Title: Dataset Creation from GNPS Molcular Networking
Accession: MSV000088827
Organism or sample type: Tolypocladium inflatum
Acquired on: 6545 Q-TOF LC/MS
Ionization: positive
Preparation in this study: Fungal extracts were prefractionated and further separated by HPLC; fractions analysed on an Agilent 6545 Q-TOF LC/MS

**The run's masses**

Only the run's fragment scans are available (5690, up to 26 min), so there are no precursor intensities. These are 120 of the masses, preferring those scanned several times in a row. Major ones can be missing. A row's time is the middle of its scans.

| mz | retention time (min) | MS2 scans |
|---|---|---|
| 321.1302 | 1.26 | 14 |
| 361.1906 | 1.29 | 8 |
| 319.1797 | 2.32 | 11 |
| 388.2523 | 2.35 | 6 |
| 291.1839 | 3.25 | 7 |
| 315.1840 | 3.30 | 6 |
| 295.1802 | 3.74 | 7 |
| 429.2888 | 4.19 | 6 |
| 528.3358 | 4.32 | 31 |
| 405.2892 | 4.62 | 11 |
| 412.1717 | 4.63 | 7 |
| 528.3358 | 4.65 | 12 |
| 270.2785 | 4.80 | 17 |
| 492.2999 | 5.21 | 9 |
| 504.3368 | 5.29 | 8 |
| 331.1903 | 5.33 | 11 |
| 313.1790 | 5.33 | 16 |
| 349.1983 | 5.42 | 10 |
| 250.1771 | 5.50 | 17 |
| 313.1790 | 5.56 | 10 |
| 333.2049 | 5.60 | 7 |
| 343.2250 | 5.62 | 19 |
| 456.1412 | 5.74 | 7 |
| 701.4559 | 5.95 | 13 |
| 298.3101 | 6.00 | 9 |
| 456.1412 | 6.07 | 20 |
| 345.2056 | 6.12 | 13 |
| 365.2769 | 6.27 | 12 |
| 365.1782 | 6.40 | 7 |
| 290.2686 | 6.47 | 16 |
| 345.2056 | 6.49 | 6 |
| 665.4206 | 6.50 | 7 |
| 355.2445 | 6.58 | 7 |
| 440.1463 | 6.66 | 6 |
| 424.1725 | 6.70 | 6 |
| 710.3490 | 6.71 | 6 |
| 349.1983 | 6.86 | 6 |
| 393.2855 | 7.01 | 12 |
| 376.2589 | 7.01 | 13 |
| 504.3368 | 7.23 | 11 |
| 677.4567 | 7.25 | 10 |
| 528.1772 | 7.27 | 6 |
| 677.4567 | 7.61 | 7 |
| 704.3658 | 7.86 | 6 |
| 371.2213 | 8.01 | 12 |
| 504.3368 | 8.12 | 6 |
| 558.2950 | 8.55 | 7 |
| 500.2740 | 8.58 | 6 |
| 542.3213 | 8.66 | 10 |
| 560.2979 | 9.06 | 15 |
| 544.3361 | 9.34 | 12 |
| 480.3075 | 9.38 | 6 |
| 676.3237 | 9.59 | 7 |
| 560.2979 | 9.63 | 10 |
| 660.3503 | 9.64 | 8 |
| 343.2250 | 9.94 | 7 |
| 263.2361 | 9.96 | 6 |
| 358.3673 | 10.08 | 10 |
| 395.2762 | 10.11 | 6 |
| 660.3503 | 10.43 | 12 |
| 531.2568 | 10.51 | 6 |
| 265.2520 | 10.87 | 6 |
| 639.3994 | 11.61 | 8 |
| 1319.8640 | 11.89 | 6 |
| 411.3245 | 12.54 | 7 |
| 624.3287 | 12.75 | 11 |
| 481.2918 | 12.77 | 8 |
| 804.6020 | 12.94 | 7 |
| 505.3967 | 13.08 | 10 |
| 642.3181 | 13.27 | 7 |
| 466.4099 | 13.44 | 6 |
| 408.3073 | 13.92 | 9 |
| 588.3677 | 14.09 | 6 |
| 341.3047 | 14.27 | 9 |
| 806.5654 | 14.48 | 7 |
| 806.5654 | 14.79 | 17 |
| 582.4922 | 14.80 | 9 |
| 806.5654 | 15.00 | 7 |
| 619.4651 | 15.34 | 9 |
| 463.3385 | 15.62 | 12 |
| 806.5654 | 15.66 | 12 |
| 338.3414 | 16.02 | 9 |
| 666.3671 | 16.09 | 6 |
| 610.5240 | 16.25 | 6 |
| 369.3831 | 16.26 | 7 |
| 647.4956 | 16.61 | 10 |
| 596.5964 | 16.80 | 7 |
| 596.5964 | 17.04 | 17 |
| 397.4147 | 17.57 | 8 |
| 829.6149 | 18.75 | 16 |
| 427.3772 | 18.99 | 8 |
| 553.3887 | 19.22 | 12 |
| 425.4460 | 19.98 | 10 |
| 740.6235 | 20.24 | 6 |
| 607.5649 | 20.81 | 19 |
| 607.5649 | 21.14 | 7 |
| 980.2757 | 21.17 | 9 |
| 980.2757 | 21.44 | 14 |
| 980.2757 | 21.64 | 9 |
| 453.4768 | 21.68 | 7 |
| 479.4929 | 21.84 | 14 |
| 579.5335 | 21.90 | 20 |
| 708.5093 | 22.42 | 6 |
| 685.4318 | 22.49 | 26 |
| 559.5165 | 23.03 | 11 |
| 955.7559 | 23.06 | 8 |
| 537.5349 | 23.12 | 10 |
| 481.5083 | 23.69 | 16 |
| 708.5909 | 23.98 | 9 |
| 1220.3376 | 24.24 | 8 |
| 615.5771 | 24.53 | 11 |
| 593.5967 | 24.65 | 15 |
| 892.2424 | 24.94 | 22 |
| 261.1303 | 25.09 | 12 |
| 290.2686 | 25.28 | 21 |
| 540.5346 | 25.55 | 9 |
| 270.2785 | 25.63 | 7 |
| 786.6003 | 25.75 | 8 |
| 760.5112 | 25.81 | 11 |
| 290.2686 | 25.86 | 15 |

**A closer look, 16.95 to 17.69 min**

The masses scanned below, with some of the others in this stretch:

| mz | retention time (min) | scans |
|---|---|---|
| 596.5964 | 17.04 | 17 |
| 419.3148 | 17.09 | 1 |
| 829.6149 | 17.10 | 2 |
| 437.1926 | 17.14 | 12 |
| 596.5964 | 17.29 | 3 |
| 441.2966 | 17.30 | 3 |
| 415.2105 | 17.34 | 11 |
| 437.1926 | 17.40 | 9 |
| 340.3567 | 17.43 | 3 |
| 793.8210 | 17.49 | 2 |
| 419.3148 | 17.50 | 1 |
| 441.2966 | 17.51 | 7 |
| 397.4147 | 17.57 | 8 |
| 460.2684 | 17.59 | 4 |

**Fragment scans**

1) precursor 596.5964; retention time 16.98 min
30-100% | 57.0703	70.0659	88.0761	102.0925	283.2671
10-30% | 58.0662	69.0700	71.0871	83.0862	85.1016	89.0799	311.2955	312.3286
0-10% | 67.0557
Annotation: Ion formula C38H78NO3+; adduct and structure open.
Assigned peaks:
57.0703 = C4H9+
69.0700 = C5H9+
83.0862 = C6H11+
85.1016 = C6H13+
311.2955 = C20H39O2+

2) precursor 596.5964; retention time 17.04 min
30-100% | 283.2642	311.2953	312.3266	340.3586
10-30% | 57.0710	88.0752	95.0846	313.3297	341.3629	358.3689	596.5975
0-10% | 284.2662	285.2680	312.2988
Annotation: Ion formula C38H78NO3+; adduct and structure open. Likely class: Fatty Acyls.
Assigned peaks:
283.2642 = C18H35O2+
311.2953 = C20H39O2+
312.3266 = C20H42NO+
340.3586 = C22H46NO+
358.3689 = C22H48NO2+
596.5975 = C38H78NO3+ precursor

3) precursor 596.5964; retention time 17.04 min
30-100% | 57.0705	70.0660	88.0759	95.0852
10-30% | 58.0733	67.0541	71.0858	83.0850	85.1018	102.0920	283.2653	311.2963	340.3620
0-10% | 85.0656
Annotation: Ion formula C38H78NO3+; adduct and structure open.
Assigned peaks:
57.0705 = C4H9+
67.0541 = C5H7+
71.0858 = C5H11+
83.0850 = C6H11+
85.0656 = C5H9O+
85.1018 = C6H13+
95.0852 = C7H11+
311.2963 = C20H39O2+

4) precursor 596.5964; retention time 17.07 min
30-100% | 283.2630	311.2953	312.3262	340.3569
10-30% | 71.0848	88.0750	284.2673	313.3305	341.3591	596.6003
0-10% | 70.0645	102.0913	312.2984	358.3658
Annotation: Ion formula C38H78NO3+; adduct and structure open. Likely class: Fatty Acyls.
Assigned peaks:
71.0848 = C5H11+
283.2630 = C18H35O2+
311.2953 = C20H39O2+
312.3262 = C20H42NO+
340.3569 = C22H46NO+
596.6003 = C38H78NO3+ precursor

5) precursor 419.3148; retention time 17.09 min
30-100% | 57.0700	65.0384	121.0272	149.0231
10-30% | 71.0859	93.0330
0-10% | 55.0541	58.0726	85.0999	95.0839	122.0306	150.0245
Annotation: Putatively Diisononyl phthalate (C26H42O4, [M+H]+): CC(C)CCCCCCOC(=O)c1ccccc1C(=O)OCCCCCCC(C)C No standard was run, so an isomer is possible.
Assigned peaks:
57.0700 = C4H9+
65.0384 = C5H5+
71.0859 = C5H11+
93.0330 = C6H5O+
149.0231 = C8H5O3+

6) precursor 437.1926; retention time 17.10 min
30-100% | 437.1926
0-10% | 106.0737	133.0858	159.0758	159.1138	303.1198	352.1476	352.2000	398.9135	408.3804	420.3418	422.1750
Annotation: Tentative composition C24H30NaO6+. A better scan would help confirm this.

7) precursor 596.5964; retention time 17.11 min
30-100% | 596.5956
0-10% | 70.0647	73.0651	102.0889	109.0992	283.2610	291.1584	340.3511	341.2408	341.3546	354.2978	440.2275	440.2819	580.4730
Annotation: Ion formula C38H78NO3+; adduct and structure open. A better scan would help confirm this.

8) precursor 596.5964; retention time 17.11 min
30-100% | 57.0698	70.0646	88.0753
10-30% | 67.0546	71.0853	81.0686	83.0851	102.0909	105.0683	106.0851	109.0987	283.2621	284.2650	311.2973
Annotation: Tentative composition C38H78NO3+. A better scan would help confirm this.
Assigned peaks:
57.0698 = C4H9+
67.0546 = C5H7+
70.0646 = C4H8N+
71.0853 = C5H11+
83.0851 = C6H11+
88.0753 = C4H10NO+
102.0909 = C5H12NO+
Possible structures for C38H77NO3 [M+H]+ (probability):
pentatriacontan-18-yl N-(2-hydroxyethyl)carbamate, CCCCCCCCCCCCCCCCCC(CCCCCCCCCCCCCCCCC)OC(=O)NCCO 0.07
2-[2-hydroxyethyl(octadecyl)amino]ethyl hexadecanoate, CCCCCCCCCCCCCCCCCCN(CCO)CCOC(=O)CCCCCCCCCCCCCCC 0.03
something else 0.90

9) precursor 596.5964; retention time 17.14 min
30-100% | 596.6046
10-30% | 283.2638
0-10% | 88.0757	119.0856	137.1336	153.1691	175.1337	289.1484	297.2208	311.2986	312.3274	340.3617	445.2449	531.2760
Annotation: Low-mass fragments fit 119.0856 C9H11+, 88.0757 C4H10NO+. No formula scored well. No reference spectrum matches.

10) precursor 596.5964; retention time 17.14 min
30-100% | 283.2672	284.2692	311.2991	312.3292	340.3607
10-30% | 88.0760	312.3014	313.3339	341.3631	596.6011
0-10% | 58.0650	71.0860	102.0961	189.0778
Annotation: Ion formula C38H78NO3+; adduct and structure open. A better scan would help confirm this.

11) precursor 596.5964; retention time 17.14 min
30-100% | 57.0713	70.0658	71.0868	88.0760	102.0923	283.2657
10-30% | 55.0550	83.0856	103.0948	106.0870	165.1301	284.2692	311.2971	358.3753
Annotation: Tentative composition C38H78NO3+. A better scan would help confirm this.

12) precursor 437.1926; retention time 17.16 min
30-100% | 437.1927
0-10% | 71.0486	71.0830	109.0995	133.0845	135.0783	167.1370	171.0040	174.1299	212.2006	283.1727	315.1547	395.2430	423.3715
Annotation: Tentative composition C24H30NaO6+. A better scan would help confirm this.

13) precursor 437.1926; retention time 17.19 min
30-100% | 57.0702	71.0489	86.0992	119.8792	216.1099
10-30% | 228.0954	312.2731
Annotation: Tentative composition C24H30NaO6+. A better scan would help confirm this.

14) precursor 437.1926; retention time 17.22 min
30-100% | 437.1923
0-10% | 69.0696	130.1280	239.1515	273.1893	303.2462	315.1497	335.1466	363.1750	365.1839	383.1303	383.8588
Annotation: Tentative composition C24H30NaO6+. A better scan would help confirm this.

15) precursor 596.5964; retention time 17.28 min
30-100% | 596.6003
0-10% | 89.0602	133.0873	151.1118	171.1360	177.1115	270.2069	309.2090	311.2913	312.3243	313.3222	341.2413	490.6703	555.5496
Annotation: Tentative composition C38H78NO3+.

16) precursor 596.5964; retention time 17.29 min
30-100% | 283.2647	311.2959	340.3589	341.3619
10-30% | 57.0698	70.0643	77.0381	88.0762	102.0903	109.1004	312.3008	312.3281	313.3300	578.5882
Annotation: Tentative composition C38H78NO3+.
Assigned peaks:
57.0698 = C4H9+
77.0381 = C6H5+
88.0762 = C4H10NO+
283.2647 = C18H35O2+
311.2959 = C20H39O2+
312.3281 = C20H42NO+
340.3589 = C22H46NO+
578.5882 = C38H76NO2+ loss of H2O

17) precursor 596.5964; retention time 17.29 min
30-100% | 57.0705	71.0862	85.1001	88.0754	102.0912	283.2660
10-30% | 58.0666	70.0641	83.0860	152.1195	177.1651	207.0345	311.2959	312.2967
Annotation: Ion formula C38H78NO3+; adduct and structure open.
Assigned peaks:
57.0705 = C4H9+
71.0862 = C5H11+
83.0860 = C6H11+
177.1651 = C13H21+
311.2959 = C20H39O2+

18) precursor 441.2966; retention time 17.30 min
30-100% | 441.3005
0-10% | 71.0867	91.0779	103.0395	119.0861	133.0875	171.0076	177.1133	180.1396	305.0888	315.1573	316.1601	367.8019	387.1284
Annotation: C26H42NaO4+; most likely C26H42O4 as [M+Na]+. No structure assigned.

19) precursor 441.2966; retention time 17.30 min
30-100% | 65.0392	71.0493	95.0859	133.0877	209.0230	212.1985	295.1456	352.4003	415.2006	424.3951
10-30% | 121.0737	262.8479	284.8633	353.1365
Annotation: Ion formula C26H42NaO4+; adduct and structure open. A better scan would help confirm this. Some main peaks are unassigned, so the spectrum may be mixed.

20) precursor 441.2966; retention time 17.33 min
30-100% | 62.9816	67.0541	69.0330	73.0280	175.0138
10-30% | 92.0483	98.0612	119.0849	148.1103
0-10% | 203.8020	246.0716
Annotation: Tentative composition C26H42NaO4+. A better scan would help confirm this.
Assigned peaks:
67.0541 = C5H7+
69.0330 = C4H5O+
73.0280 = C3H5O2+
119.0849 = C9H11+
Possible structures for C26H42O4 [M+Na]+ (probability):
Diisononyl phthalate, CC(C)CCCCCCOC(=O)c1ccccc1C(=O)OCCCCCCC(C)C 0.19
something else 0.81

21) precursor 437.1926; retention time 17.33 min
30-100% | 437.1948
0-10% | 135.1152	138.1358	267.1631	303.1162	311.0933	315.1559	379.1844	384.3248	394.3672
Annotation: Tentative composition C24H30NaO6+. A better scan would help confirm this.

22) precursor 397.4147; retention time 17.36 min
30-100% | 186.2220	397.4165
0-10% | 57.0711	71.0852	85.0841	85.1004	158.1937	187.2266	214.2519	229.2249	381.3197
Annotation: C25H53N2O+; most likely C25H52N2O as [M+H]+. No structure assigned. A better scan would help confirm this.
Assigned peaks:
71.0852 = C5H11+
85.1004 = C6H13+
186.2220 = C12H28N+
397.4165 = C25H53N2O+ precursor
Possible structures for C25H52N2O [M+H]+ (probability):
1,3-didodecylurea, CCCCCCCCCCCCNC(=O)NCCCCCCCCCCCC 0.15
something else 0.85

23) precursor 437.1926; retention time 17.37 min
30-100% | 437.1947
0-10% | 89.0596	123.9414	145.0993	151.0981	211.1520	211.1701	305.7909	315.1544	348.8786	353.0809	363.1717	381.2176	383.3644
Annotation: Tentative composition C24H30NaO6+. A better scan would help confirm this.

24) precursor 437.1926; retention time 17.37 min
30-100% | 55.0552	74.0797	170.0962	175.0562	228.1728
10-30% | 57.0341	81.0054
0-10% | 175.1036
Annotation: Tentative composition C24H30NaO6+. A better scan would help confirm this.

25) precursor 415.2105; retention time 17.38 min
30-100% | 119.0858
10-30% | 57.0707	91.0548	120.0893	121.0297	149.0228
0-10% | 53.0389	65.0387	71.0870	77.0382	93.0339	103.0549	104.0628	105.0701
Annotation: Tentative composition C24H31O6+.
Assigned peaks:
57.0707 = C4H9+
65.0387 = C5H5+
77.0382 = C6H5+
91.0548 = C7H7+
93.0339 = C6H5O+
103.0549 = C8H7+
105.0701 = C8H9+
119.0858 = C9H11+
149.0228 = C8H5O3+
Possible structures (probability):
Schizandrin, COc1cc2c(c(OC)c1OC)-c1c(cc(OC)c(OC)c1OC)CC(C)(O)C(C)C2 as [M+H-H2O]+ 0.32
CCc1ccc(C2OC3COC(c4ccc(CC)cc4)OC3C(C(O)CO)O2)cc1 as [M+H]+ 0.16
something else 0.52

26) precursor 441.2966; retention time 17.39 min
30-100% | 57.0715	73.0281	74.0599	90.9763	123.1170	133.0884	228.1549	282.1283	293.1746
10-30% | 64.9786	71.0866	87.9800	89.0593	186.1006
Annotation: Tentative composition C26H42NaO4+. A better scan would help confirm this. Some main peaks are unassigned, so the spectrum may be mixed.

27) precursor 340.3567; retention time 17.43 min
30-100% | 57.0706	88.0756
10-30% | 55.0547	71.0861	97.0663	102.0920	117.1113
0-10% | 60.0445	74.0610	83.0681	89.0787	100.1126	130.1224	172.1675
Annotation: C22H46NO+; most likely C22H45NO as [M+H]+. No structure assigned.
Assigned peaks:
55.0547 = C4H7+
57.0706 = C4H9+
60.0445 = C2H6NO+
71.0861 = C5H11+
74.0610 = C3H8NO+
88.0756 = C4H10NO+
100.1126 = C6H14N+
102.0920 = C5H12NO+
130.1224 = C7H16NO+
Possible structures for C22H45NO [M+H]+ (probability):
Docosanamide, CCCCCCCCCCCCCCCCCCCCCC(N)=O 0.37
4-octadecylmorpholine, CCCCCCCCCCCCCCCCCCN1CCOCC1 0.12
4-(16-methylheptadecyl)morpholine, CC(C)CCCCCCCCCCCCCCCN1CCOCC1 0.06
something else 0.45

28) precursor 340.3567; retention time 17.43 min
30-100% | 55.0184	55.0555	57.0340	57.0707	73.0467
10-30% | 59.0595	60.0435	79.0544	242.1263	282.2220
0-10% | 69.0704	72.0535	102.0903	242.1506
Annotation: Ion formula C22H46NO+; adduct and structure open.
Assigned peaks:
55.0184 = C3H3O+
57.0340 = C3H5O+
57.0707 = C4H9+
69.0704 = C5H9+
79.0544 = C6H7+

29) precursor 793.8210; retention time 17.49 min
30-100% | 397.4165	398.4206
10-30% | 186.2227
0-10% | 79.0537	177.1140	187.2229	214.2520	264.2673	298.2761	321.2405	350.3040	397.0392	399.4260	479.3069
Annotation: Elutes with scan 22, and together they fit one molecule, C25H52N2O, as [M+H]+ there and [2M+H]+ here. So this ion is probably C50H105N4O2+.
Assigned peaks:
186.2227 = C12H28N+
397.4165 = C25H53N2O+

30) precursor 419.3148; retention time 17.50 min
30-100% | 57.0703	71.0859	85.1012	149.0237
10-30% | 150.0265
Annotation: Formula only (level 4): C26H42O4, [M+H]+.
Assigned peaks:
57.0703 = C4H9+
71.0859 = C5H11+
85.1012 = C6H13+
149.0237 = C8H5O3+

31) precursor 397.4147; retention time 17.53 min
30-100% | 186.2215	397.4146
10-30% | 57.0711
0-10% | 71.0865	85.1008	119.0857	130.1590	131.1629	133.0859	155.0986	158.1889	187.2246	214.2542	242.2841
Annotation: C25H53N2O+; most likely C25H52N2O as [M+H]+. No structure assigned. A better scan would help confirm this.
Assigned peaks:
71.0865 = C5H11+
85.1008 = C6H13+
119.0857 = C9H11+
130.1590 = C8H20N+
186.2215 = C12H28N+
214.2542 = C14H32N+ loss of C11H21NO
242.2841 = C16H36N+ loss of C9H17NO
397.4146 = C25H53N2O+ precursor
Possible structures for C25H52N2O [M+H]+ (probability):
1,3-didodecylurea, CCCCCCCCCCCCNC(=O)NCCCCCCCCCCCC 0.15
something else 0.85

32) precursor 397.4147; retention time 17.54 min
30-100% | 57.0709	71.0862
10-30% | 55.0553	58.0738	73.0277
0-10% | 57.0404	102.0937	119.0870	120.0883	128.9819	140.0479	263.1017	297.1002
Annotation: C25H53N2O+; most likely C25H52N2O as [M+H]+. No structure assigned. A better scan would help confirm this.
Assigned peaks:
55.0553 = C4H7+
57.0709 = C4H9+
71.0862 = C5H11+

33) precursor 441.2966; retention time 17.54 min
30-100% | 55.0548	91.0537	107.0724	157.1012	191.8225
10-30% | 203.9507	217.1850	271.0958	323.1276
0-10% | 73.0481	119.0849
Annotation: C26H42NaO4+; most likely C26H42O4 as [M+Na]+. No structure assigned. A better scan would help confirm this.
Assigned peaks:
55.0548 = C4H7+
91.0537 = C7H7+
119.0849 = C9H11+
157.1012 = C12H13+
271.0958 = C14H16NaO4+ loss of C12H26
Possible structures for C26H42O4 [M+Na]+ (probability):
Diisononyl phthalate, CC(C)CCCCCCOC(=O)c1ccccc1C(=O)OCCCCCCC(C)C 0.22
Bis(3,5,5-trimethylhexyl) phthalate, CC(CCOC(=O)c1ccccc1C(=O)OCCC(C)CC(C)(C)C)CC(C)(C)C 0.06
something else 0.72

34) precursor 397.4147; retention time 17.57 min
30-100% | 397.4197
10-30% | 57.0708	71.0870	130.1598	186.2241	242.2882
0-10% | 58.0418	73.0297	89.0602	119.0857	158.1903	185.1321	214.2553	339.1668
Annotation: Low-mass fragments fit 158.1903 C10H24N+, 130.1598 C8H20N+, 119.0857 C9H11+, 89.0602 C4H9O2+. No formula scored well. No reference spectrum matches.

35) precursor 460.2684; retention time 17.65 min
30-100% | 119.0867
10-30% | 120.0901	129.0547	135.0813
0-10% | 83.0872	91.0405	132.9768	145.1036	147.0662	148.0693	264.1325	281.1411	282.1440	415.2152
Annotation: Ion formula C26H38NO6+; adduct and structure open. A better scan would help confirm this.
Assigned peaks:
119.0867 = C9H11+
129.0547 = C6H9O3+
135.0813 = C9H11O+
147.0662 = C6H11O4+

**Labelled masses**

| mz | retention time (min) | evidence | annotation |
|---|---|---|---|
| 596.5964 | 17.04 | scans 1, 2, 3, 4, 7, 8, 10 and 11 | C38H78NO3+ |
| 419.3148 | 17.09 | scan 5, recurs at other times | putatively Diisononyl phthalate or an isomer, C26H42O4 [M+H]+, usually a lab contaminant (perhaps background, or a peak's tail) |
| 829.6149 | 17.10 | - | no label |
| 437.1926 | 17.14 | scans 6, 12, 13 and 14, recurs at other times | tentatively C24H30NaO6+ (perhaps background, or a peak's tail) |
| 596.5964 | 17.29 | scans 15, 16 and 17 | tentatively C38H78NO3+ |
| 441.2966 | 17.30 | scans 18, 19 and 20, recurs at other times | probably C26H42O4 [M+Na]+ (perhaps background, or a peak's tail) |
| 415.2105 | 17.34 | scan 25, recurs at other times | tentatively C24H31O6+ (perhaps background, or a peak's tail) |
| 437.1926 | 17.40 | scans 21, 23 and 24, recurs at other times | tentatively C24H30NaO6+ (perhaps background, or a peak's tail) |
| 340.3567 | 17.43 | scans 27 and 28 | probably C22H45NO [M+H]+ |
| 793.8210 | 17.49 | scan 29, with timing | probably [2M+H]+ of the molecule that gives 397.4147 (C25H52N2O) |
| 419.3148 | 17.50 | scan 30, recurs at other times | probably C26H42O4 [M+H]+ (perhaps background, or a peak's tail) |
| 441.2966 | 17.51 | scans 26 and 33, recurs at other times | probably C26H42O4 [M+Na]+ (perhaps background, or a peak's tail) |
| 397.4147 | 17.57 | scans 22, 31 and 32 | probably C25H52N2O [M+H]+ |
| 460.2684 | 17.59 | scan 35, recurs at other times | probably C26H38NO6+ (perhaps background, or a peak's tail) |

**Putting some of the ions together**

- At 17.57 min, 2 masses probably come from one molecule, C25H52N2O: 397.4147 [M+H]+ and 793.8210 [2M+H]+.